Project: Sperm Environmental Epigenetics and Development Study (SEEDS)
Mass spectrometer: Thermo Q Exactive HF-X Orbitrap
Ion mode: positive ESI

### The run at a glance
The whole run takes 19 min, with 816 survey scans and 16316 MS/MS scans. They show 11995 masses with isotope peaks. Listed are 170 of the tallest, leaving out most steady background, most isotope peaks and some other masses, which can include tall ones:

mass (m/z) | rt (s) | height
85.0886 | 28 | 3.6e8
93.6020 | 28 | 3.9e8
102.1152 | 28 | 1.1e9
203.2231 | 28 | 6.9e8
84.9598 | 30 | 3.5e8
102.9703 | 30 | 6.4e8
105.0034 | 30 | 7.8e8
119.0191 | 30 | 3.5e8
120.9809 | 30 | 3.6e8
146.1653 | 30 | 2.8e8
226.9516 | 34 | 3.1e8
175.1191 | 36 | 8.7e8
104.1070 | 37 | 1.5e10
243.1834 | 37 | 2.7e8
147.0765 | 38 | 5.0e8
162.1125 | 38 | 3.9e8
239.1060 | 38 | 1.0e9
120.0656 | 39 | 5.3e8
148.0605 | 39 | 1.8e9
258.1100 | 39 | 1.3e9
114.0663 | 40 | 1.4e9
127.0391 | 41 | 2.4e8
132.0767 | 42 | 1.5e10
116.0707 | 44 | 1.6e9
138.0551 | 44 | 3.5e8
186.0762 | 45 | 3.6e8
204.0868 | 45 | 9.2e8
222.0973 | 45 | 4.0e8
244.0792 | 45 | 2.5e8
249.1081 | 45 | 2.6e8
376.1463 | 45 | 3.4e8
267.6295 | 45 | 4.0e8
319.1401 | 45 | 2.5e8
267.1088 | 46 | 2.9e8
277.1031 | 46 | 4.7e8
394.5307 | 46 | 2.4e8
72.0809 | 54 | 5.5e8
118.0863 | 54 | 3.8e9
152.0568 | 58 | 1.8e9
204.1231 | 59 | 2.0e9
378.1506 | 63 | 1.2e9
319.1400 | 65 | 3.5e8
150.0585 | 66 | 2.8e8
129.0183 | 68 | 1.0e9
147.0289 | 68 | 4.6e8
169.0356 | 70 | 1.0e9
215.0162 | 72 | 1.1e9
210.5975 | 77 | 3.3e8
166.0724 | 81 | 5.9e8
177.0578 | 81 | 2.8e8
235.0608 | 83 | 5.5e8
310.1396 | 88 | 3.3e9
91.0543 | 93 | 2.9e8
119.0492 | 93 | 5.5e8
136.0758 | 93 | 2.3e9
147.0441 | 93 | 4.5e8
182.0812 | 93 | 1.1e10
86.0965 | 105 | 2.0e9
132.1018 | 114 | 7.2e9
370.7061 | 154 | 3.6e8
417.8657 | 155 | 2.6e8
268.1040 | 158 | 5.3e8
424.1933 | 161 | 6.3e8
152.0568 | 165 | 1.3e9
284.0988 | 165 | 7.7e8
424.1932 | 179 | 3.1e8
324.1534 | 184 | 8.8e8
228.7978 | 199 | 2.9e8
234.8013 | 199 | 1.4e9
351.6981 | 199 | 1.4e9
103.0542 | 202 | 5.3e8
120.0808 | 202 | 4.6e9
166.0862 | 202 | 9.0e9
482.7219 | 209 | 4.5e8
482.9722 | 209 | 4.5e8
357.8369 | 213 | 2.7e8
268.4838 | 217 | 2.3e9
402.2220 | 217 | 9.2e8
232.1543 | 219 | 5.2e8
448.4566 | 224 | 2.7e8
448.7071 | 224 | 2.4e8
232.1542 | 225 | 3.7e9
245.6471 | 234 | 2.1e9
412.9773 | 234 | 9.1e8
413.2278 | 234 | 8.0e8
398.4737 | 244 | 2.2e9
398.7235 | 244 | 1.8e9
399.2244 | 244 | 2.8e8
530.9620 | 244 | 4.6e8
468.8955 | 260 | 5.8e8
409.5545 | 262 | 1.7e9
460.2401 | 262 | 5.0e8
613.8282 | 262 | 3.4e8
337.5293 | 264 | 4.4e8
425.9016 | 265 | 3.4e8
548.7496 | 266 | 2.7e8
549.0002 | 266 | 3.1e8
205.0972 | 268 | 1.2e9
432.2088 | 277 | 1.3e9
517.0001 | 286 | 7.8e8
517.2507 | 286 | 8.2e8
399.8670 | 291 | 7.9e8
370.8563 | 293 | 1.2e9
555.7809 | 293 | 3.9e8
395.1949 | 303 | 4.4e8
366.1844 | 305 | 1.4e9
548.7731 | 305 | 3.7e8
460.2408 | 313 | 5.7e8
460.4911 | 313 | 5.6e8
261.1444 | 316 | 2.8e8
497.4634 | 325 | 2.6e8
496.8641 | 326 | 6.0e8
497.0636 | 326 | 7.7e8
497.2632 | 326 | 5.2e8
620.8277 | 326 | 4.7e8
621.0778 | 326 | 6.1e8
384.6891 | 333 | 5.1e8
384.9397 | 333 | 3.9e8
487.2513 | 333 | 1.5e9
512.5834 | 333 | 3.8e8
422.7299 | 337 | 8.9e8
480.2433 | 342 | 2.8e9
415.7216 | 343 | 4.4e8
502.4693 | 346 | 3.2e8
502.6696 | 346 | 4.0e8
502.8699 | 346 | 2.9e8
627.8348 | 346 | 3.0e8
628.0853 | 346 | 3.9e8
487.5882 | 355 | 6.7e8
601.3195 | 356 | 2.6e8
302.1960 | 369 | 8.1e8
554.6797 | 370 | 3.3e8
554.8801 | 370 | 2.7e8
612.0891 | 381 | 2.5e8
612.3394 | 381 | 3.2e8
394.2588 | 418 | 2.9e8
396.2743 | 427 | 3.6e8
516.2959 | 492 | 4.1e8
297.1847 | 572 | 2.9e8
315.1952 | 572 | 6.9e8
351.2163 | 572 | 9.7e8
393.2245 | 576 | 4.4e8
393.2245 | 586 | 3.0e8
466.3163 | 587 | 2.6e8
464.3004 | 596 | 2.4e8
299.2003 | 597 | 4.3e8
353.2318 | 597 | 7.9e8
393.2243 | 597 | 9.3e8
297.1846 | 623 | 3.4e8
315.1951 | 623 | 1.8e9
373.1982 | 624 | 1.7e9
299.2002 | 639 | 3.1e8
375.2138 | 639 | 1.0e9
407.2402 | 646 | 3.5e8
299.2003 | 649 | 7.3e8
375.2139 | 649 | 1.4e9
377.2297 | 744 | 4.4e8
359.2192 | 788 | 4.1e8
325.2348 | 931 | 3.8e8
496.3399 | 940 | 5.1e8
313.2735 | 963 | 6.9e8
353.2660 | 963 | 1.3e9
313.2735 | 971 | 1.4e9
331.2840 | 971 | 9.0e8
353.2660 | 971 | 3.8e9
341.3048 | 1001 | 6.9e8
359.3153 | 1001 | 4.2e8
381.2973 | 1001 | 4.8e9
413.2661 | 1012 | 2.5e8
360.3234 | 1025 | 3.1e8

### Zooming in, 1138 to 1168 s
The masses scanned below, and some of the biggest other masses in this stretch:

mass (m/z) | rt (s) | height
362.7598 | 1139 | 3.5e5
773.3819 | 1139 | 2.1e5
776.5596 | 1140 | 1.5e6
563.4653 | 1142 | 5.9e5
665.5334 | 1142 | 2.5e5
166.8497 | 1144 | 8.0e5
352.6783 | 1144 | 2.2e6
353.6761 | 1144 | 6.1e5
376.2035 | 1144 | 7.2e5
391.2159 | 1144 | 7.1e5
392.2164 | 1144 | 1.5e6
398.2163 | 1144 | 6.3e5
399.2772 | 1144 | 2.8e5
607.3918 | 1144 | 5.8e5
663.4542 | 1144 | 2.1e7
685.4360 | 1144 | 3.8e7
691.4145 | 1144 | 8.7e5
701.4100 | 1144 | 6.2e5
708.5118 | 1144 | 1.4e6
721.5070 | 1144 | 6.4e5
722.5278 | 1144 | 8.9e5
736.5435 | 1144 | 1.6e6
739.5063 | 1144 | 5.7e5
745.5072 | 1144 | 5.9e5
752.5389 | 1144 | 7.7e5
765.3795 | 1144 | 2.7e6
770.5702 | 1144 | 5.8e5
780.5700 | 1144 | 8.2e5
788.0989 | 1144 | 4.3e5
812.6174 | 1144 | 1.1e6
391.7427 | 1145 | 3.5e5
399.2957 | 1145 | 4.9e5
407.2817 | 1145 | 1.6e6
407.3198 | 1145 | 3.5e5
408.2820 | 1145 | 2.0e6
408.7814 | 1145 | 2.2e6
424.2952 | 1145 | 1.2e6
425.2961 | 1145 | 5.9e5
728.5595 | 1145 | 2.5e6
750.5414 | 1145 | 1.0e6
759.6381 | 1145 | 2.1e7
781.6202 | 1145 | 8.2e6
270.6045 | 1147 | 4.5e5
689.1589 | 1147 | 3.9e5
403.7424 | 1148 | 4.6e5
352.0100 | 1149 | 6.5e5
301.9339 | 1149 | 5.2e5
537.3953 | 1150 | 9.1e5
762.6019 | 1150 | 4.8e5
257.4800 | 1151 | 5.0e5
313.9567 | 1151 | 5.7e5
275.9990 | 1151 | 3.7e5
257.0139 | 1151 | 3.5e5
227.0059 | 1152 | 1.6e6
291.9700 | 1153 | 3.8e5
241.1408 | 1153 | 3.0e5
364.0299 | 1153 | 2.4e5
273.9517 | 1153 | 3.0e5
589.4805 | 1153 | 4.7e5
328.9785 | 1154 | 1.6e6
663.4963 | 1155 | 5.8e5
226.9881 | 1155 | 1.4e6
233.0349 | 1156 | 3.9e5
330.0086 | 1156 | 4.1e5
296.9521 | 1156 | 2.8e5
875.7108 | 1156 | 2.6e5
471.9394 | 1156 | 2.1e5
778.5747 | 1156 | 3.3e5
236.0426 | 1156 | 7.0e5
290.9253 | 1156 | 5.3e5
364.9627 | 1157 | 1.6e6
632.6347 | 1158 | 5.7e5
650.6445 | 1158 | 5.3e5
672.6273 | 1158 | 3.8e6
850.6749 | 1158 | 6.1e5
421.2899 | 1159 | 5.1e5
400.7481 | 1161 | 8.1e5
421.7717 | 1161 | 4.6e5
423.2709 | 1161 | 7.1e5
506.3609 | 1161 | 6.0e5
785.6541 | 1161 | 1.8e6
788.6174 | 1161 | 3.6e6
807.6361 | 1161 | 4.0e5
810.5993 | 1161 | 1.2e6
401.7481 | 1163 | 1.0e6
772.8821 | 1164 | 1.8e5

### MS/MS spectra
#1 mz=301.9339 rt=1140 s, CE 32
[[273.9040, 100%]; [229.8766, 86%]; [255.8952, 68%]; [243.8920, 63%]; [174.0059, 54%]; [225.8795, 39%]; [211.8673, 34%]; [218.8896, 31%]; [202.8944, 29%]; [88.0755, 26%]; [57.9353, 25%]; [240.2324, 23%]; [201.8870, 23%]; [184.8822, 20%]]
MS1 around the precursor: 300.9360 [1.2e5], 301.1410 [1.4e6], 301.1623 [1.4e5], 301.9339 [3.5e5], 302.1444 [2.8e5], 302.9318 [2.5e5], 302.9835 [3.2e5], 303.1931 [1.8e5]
Reads as inorganic or metal-containing ion. The spectrum may be mixed.

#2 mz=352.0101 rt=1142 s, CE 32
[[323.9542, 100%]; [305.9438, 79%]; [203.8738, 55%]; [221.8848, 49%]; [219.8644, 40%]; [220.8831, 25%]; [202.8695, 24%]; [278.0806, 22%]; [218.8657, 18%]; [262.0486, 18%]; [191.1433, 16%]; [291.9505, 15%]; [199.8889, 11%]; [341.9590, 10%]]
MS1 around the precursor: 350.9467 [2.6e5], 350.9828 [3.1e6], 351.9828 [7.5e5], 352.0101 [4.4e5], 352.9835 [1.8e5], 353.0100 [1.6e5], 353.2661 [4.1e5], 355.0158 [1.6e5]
Reads as inorganic or metal-containing ion. The spectrum may be mixed.

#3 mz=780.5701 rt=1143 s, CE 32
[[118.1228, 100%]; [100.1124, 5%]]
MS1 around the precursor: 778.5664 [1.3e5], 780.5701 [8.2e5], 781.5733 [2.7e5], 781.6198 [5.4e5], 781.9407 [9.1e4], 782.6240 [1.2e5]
Ion formula probably C43H84KNO6P+. Another ion of the same compound would help confirm this.
Peak formulas, by exact mass:
- 118.1228 C6H16NO+
- 100.1124 C6H14N+

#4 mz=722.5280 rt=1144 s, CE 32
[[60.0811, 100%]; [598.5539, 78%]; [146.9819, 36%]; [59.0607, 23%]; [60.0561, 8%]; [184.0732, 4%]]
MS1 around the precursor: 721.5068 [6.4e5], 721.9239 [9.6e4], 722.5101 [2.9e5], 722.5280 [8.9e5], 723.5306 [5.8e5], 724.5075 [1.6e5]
Small ions: 60.0811 C3H10N+, 59.0607 C2H7N2+. No confident formula. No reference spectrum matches.

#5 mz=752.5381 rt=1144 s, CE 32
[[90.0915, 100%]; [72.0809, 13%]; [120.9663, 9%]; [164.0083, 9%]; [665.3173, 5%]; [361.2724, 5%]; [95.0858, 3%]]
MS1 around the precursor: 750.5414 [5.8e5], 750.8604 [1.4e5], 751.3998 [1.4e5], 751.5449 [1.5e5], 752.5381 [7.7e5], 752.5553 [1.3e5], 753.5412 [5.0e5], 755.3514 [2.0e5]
Small ions: 90.0915 C4H12NO+, 72.0809 C4H10N+. No confident formula. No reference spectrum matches.

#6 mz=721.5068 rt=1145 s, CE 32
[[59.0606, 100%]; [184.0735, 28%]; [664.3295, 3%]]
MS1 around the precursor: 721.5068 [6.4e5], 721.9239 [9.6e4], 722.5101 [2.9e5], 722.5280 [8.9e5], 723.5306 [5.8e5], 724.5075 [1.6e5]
Ion formula probably C44H70N2O4P+. Another ion of the same compound would help confirm this.
Peak formulas, by exact mass:
- 184.0735 C5H15NO4P+
- 59.0606 C2H7N2+

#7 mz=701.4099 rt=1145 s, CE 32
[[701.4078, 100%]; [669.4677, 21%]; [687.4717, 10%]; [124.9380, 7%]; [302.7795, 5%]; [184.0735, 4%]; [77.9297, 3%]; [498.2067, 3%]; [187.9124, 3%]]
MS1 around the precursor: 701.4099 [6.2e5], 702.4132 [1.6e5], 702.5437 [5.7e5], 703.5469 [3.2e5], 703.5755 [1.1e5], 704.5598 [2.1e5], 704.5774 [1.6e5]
The ion is C42H63KO4P+. Another ion of the same compound would help confirm this.

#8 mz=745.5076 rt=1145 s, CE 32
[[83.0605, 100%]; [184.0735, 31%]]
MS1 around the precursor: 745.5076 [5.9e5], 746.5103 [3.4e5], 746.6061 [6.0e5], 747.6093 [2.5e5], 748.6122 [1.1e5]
Small ions: 83.0605 C4H7N2+. Ranked ion formulas (unconfirmed): C39H70N4NaO8+, score 0.24. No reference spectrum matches.

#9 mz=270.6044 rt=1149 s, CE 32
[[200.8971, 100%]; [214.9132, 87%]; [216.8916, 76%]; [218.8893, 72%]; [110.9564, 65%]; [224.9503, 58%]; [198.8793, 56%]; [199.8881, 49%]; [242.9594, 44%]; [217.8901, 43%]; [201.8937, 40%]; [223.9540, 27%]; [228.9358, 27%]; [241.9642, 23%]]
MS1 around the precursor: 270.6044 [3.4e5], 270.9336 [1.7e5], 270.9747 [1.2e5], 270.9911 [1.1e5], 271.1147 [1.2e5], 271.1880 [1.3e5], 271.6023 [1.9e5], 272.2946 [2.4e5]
Reads as inorganic or metal-containing ion. The spectrum may be mixed.

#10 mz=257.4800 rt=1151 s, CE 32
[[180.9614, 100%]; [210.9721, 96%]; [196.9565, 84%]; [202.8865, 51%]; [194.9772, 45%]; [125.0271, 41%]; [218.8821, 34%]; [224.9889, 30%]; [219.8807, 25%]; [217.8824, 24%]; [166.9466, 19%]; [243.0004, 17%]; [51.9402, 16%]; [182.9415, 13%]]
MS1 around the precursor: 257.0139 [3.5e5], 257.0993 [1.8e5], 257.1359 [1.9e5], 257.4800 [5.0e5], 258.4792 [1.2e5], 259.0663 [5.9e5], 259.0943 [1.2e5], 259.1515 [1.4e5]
Reads as inorganic or metal-containing ion. The spectrum may be mixed.

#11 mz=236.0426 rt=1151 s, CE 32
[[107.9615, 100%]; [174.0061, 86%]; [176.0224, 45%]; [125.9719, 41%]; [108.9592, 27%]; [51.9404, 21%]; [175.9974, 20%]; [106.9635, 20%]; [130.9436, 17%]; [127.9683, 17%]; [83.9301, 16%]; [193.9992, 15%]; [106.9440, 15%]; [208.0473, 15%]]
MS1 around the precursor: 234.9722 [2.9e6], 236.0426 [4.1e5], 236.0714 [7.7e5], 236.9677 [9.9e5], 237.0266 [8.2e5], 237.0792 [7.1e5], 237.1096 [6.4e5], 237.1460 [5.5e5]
Reads as inorganic or metal-containing ion. The spectrum may be mixed.

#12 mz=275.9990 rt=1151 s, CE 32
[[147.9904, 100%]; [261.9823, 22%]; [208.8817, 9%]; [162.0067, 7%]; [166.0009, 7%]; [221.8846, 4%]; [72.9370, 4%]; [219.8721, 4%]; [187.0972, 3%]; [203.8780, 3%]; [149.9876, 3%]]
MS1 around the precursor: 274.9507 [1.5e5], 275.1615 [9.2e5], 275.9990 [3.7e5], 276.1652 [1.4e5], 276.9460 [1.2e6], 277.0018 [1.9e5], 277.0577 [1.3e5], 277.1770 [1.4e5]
Reads as inorganic or metal-containing ion.

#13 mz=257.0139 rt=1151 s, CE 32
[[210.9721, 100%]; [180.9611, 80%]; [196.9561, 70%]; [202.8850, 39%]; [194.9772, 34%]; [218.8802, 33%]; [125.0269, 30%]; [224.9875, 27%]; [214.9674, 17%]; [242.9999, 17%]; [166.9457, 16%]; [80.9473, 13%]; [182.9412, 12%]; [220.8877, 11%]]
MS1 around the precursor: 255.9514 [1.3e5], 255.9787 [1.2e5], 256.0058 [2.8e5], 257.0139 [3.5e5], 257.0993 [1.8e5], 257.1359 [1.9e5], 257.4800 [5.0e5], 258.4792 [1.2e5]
Reads as inorganic or metal-containing ion. The spectrum may be mixed.

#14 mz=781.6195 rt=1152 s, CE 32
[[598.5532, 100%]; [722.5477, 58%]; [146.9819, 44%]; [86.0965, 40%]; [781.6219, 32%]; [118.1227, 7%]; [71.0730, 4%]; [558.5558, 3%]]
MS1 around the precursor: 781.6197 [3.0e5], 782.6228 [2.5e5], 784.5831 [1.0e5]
Ion C43H87N2NaO6P+, likely [M+Na]+ of C43H87N2O6P; structure open. Likely class: Sphingolipids.
Peak formulas, by exact mass:
- 781.6219 precursor
- 722.5477 C40H78NNaO6P+
- 598.5532 C38H73NNaO2+
- 146.9819 C2H5NaO4P+
- 118.1227 C6H16NO+
- 86.0965 C5H12N+

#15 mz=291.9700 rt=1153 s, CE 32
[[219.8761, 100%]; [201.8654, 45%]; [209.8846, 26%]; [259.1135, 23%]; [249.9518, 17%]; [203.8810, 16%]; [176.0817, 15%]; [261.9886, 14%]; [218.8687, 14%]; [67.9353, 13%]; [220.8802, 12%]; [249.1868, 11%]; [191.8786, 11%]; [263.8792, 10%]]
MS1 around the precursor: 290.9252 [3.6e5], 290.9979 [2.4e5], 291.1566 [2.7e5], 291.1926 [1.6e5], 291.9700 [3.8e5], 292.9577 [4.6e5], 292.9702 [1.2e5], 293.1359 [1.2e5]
Reads as inorganic or metal-containing ion.

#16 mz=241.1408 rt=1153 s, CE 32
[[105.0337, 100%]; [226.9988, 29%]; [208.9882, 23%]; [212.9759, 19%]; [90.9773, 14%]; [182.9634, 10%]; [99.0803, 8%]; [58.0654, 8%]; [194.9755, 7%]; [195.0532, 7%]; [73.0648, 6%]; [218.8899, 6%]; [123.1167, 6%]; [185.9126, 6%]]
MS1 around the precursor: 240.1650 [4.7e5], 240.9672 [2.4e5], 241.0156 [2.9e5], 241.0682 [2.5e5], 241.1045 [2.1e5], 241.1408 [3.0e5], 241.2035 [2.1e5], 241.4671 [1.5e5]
Small ions: 99.0803 C6H11O+, 73.0648 C4H9O+, 58.0654 C3H8N+. No confident formula. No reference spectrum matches. The spectrum may be mixed.

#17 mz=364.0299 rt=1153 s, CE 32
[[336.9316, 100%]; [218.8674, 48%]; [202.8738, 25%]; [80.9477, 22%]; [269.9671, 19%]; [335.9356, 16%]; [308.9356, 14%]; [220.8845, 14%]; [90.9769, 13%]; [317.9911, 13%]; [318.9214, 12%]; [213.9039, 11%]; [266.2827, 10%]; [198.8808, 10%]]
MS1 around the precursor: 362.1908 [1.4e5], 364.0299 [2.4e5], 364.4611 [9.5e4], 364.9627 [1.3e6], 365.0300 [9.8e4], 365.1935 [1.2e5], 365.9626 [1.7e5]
Reads as inorganic or metal-containing ion.

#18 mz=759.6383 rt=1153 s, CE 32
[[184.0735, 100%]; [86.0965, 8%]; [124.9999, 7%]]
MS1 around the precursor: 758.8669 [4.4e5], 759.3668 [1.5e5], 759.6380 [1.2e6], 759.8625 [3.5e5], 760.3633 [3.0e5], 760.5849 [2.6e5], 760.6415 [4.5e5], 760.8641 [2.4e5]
Comes out with scan 14, and the two masses fit one molecule, C43H87N2O6P, as [M+Na]+ there and [M+H]+ here. SM 38:1;O2, C43H87N2O6P, [M+H]+; sphingomyelin by its class-specific fragments.
Peak formulas, by exact mass:
- 184.0735 C5H15NO4P+
- 124.9999 C2H6O4P+
- 86.0965 C5H12N+

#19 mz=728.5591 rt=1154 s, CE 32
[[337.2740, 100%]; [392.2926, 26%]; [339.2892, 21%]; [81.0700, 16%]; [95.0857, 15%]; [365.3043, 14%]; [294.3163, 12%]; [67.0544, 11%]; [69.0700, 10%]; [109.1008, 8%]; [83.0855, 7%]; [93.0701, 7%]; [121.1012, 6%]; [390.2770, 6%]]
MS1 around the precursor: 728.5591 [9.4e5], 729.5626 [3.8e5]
The ion is C41H79NO7P+. Likely class: Glycerophospholipids.
Peak formulas, by exact mass:
- 392.2926 C20H43NO4P+
- 390.2770 C20H41NO4P+
- 365.3043 C23H41O3+
- 339.2892 C21H39O3+
- 337.2740 C21H37O3+
- 294.3163 C20H40N+
- 121.1012 C9H13+
- 109.1008 C8H13+
- 95.0857 C7H11+
- 93.0701 C7H9+
- 83.0855 C6H11+
- 81.0700 C6H9+
- 69.0700 C5H9+
- 67.0544 C5H7+

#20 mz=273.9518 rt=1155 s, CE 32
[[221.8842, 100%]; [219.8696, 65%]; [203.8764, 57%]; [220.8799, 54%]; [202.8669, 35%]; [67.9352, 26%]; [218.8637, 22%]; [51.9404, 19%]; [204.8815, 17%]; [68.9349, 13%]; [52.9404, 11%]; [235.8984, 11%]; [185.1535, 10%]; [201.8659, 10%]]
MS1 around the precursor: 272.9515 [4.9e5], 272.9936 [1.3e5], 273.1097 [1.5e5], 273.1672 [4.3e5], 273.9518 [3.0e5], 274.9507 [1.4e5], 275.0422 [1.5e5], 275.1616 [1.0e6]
Reads as inorganic or metal-containing ion.

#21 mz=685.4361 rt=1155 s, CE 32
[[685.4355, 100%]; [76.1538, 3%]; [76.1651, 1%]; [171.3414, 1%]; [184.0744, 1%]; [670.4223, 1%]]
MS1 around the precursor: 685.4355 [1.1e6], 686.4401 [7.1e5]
Elutes with scan 7, and together they fit one molecule, C42H63O4P, as [M+K]+ there and [M+Na]+ here. So this ion is probably C42H63NaO4P+.

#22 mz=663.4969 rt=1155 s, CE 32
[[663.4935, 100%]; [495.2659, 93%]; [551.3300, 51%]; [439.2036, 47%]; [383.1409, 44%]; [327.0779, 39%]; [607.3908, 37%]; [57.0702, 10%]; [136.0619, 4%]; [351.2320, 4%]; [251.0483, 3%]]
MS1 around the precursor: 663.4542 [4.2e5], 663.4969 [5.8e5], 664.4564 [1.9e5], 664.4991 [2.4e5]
Ion formula probably C41H68NaO5+. This scan alone may not settle the call. Some main peaks are unassigned, so the spectrum may be mixed.

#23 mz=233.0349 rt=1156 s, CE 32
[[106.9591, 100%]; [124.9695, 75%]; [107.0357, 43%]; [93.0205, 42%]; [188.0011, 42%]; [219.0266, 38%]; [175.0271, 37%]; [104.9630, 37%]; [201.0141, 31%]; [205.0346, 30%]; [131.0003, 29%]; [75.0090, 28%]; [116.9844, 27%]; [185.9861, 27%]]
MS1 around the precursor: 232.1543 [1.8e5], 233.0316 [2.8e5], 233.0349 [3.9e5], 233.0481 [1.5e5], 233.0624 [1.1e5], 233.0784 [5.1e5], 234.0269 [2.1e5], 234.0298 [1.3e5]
Small ions: 107.0357 C4H3N4+. No confident formula. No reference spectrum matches. The spectrum may be mixed.

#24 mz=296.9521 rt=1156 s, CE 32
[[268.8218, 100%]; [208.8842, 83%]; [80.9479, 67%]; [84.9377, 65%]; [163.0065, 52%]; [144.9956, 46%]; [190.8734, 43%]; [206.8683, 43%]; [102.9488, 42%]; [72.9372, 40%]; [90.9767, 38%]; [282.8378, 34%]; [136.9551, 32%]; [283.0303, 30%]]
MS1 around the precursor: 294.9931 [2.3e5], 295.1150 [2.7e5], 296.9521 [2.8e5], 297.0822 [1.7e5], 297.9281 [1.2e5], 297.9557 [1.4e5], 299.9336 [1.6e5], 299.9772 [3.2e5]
Reads as inorganic or metal-containing ion.

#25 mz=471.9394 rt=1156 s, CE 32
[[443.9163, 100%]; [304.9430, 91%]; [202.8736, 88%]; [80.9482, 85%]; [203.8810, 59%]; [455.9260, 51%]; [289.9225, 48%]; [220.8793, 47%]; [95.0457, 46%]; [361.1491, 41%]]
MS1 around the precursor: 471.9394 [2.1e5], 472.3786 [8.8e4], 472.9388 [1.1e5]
Reads as inorganic or metal-containing ion.

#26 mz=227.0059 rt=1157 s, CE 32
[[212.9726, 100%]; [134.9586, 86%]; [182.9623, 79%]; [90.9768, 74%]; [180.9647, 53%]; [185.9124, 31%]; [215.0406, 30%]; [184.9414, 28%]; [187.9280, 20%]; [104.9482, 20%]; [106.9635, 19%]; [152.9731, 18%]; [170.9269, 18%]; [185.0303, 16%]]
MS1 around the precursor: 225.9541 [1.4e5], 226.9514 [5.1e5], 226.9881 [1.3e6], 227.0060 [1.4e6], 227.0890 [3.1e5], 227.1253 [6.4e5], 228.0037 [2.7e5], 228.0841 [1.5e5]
Reads as inorganic or metal-containing ion. The spectrum may be mixed.

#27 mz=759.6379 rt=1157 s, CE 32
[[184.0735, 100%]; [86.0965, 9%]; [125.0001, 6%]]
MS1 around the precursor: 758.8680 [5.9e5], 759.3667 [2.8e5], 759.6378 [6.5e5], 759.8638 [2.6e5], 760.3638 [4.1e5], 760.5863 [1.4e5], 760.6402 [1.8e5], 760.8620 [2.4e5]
Appears at about the same time as scan 14, and together they fit one molecule, C43H87N2O6P, as [M+Na]+ there and [M+H]+ here. [M+H]+ of SM 38:1;O2, C43H87N2O6P.
Peak formulas, by exact mass:
- 184.0735 C5H15NO4P+
- 125.0001 C2H6O4P+
- 86.0965 C5H12N+

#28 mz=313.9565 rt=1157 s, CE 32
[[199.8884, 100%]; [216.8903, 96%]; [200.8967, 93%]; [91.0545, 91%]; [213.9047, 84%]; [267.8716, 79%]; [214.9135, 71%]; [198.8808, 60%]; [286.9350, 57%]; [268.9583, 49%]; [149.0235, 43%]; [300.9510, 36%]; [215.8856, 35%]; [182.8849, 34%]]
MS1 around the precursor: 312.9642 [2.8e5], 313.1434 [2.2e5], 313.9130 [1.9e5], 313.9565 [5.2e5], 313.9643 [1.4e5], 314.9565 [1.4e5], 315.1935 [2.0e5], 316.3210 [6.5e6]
Reads as inorganic or metal-containing ion.

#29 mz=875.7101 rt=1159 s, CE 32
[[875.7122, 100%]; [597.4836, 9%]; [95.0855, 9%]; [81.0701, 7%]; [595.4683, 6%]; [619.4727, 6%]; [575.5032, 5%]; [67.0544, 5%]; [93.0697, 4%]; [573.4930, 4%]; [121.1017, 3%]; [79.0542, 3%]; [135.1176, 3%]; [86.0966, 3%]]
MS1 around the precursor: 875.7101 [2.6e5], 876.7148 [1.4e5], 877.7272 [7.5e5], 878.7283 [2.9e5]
Small ions: 121.1017 C9H13+, 95.0855 C7H11+, 93.0697 C7H9+, 86.0966 C5H12N+, 81.0701 C6H9+, 79.0542 C6H7+, 67.0544 C5H7+. Possible markers: 86.0966 (leucine or isoleucine immonium). No confident formula. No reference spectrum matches.

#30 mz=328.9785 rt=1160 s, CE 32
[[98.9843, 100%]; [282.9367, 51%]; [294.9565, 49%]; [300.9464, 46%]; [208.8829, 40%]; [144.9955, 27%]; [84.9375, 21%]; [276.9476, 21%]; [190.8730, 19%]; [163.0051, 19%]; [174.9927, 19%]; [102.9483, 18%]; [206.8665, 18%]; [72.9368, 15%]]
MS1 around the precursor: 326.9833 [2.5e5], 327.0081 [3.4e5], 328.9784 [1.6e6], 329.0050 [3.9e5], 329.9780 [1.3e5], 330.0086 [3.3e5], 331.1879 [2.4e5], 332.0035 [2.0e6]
Reads as inorganic or metal-containing ion.

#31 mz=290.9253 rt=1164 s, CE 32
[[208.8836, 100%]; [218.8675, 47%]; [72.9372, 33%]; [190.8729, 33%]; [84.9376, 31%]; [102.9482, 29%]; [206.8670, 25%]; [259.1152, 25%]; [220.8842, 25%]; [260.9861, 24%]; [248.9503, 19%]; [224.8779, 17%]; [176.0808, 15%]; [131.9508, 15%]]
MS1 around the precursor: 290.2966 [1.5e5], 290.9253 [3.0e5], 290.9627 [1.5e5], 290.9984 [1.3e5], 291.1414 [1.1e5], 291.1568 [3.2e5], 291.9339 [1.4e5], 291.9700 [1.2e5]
Reads as inorganic or metal-containing ion. The spectrum may be mixed.

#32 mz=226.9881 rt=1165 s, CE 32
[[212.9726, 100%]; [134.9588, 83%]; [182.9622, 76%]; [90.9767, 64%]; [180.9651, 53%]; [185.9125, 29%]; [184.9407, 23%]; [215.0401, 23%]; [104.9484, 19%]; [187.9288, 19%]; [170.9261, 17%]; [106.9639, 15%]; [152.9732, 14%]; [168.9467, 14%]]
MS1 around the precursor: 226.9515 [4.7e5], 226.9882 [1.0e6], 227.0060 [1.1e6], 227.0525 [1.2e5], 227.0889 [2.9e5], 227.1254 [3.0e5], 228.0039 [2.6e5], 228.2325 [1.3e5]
Reads as inorganic or metal-containing ion. The spectrum may be mixed.

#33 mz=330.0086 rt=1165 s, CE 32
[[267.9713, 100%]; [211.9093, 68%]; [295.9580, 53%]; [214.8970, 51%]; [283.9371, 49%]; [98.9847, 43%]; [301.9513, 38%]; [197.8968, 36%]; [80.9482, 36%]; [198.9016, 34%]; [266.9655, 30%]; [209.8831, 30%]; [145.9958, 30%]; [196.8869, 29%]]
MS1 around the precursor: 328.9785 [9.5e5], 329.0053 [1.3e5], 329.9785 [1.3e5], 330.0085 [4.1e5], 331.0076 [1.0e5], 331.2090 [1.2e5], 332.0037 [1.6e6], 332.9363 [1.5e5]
Reads as inorganic or metal-containing ion.

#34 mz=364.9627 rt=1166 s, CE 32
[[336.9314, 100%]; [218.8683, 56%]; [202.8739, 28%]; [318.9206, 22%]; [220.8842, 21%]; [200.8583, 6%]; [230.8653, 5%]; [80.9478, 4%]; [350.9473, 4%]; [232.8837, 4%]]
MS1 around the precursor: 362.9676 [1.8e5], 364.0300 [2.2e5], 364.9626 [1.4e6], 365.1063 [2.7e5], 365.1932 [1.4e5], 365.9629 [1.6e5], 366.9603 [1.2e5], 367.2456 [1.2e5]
Reads as inorganic or metal-containing ion.

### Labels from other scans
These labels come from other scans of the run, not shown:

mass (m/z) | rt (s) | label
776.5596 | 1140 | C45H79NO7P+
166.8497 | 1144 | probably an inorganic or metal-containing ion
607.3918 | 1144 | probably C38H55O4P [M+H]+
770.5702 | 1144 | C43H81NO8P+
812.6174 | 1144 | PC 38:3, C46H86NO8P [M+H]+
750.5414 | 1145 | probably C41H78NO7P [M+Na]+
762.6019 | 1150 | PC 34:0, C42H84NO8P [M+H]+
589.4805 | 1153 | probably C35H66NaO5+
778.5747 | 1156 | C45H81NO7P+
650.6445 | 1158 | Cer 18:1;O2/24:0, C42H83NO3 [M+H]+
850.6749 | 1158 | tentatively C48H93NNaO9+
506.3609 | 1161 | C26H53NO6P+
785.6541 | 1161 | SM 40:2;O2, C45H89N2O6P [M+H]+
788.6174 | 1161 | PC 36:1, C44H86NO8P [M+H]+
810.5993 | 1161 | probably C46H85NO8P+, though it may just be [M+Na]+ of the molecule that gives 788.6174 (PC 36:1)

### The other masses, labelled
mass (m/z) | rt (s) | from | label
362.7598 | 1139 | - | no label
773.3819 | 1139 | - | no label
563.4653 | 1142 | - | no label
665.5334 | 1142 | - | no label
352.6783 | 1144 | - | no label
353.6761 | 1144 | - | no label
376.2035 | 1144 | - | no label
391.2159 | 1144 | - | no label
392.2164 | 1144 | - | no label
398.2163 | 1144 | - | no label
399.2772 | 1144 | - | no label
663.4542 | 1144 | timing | probably [M+H]+ of the molecule that gives 685.4360 (C42H63O4P)
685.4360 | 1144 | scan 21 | probably C42H63NaO4P+, which with 663.4542 and 701.4100 fits [M+Na]+ of C42H63O4P
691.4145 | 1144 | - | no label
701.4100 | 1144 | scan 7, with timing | probably [M+K]+ of the molecule that gives 685.4360 (C42H63O4P)
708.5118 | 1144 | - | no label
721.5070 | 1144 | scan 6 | tentatively C44H70N2O4P+
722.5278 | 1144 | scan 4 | no label
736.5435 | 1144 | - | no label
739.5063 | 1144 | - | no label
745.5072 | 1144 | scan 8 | no label
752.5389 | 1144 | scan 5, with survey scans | probably an isotope peak of 750.5414
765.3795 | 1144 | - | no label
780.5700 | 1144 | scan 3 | tentatively C43H84KNO6P+
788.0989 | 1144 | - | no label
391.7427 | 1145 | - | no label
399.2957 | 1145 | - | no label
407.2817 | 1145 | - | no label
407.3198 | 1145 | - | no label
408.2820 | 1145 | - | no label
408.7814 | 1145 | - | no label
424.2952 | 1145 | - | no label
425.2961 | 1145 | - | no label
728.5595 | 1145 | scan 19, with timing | probably [M+H]+ of the molecule that gives 750.5414 (C41H78NO7P)
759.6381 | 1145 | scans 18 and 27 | SM 38:1;O2, C43H87N2O6P [M+H]+
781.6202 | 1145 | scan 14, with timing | probably [M+Na]+ of the molecule that gives 759.6381 (SM 38:1;O2)
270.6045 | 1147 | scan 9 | probably an inorganic or metal-containing ion
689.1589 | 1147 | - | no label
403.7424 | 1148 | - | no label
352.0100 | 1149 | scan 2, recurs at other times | probably an inorganic or metal-containing ion (perhaps background, or a peak's tail)
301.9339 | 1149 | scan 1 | probably an inorganic or metal-containing ion
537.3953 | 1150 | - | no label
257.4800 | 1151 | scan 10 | probably an inorganic or metal-containing ion
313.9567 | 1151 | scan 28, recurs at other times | probably an inorganic or metal-containing ion (perhaps background, or a peak's tail)
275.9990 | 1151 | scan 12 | probably an inorganic or metal-containing ion
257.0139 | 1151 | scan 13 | probably an inorganic or metal-containing ion
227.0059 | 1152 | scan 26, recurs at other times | probably an inorganic or metal-containing ion (perhaps background, or a peak's tail)
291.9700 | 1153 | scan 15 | probably an inorganic or metal-containing ion
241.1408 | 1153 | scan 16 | no label
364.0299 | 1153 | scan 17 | probably an inorganic or metal-containing ion
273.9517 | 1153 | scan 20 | probably an inorganic or metal-containing ion
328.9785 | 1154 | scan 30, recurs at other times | probably an inorganic or metal-containing ion (perhaps background, or a peak's tail)
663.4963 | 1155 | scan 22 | tentatively C41H68NaO5+ (the spectrum may be mixed)
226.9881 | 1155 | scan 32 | probably an inorganic or metal-containing ion
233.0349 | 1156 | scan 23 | no label
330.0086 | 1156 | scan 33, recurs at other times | probably an inorganic or metal-containing ion (perhaps background, or a peak's tail)
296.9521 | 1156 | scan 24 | probably an inorganic or metal-containing ion
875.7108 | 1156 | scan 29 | no label
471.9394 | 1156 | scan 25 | probably an inorganic or metal-containing ion
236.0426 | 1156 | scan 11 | probably an inorganic or metal-containing ion
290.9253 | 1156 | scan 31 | probably an inorganic or metal-containing ion
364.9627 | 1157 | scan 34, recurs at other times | probably an inorganic or metal-containing ion (perhaps background, or a peak's tail)
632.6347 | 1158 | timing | probably [M+H-H2O]+ of the molecule that gives 650.6445 (Cer 18:1;O2/24:0)
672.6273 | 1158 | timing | probably [M+Na]+ of the molecule that gives 650.6445 (Cer 18:1;O2/24:0)
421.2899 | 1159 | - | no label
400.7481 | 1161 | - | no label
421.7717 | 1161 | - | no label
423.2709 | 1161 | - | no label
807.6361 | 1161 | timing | probably [M+Na]+ of the molecule that gives 785.6541 (SM 40:2;O2)
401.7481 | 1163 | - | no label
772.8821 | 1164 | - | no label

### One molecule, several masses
- At 1144 s, 3 masses probably come from one molecule, C42H63O4P: 685.4360 [M+Na]+, 663.4542 [M+H]+ and 701.4100 [M+K]+.
- At 1145 s, 2 masses probably come from one molecule, SM 38:1;O2 (C43H87N2O6P): 759.6381 [M+H]+ and 781.6202 [M+Na]+.
- At 1145 s, 2 masses probably come from one molecule, C41H78NO7P: 750.5414 [M+Na]+ and 728.5595 [M+H]+.
- At 1158 s, 3 masses probably come from one molecule, Cer 18:1;O2/24:0 (C42H83NO3): 650.6445 [M+H]+, 672.6273 [M+Na]+ and 632.6347 [M+H-H2O]+.
- At 1161 s, 2 masses probably come from one molecule, SM 40:2;O2 (C45H89N2O6P): 785.6541 [M+H]+ and 807.6361 [M+Na]+.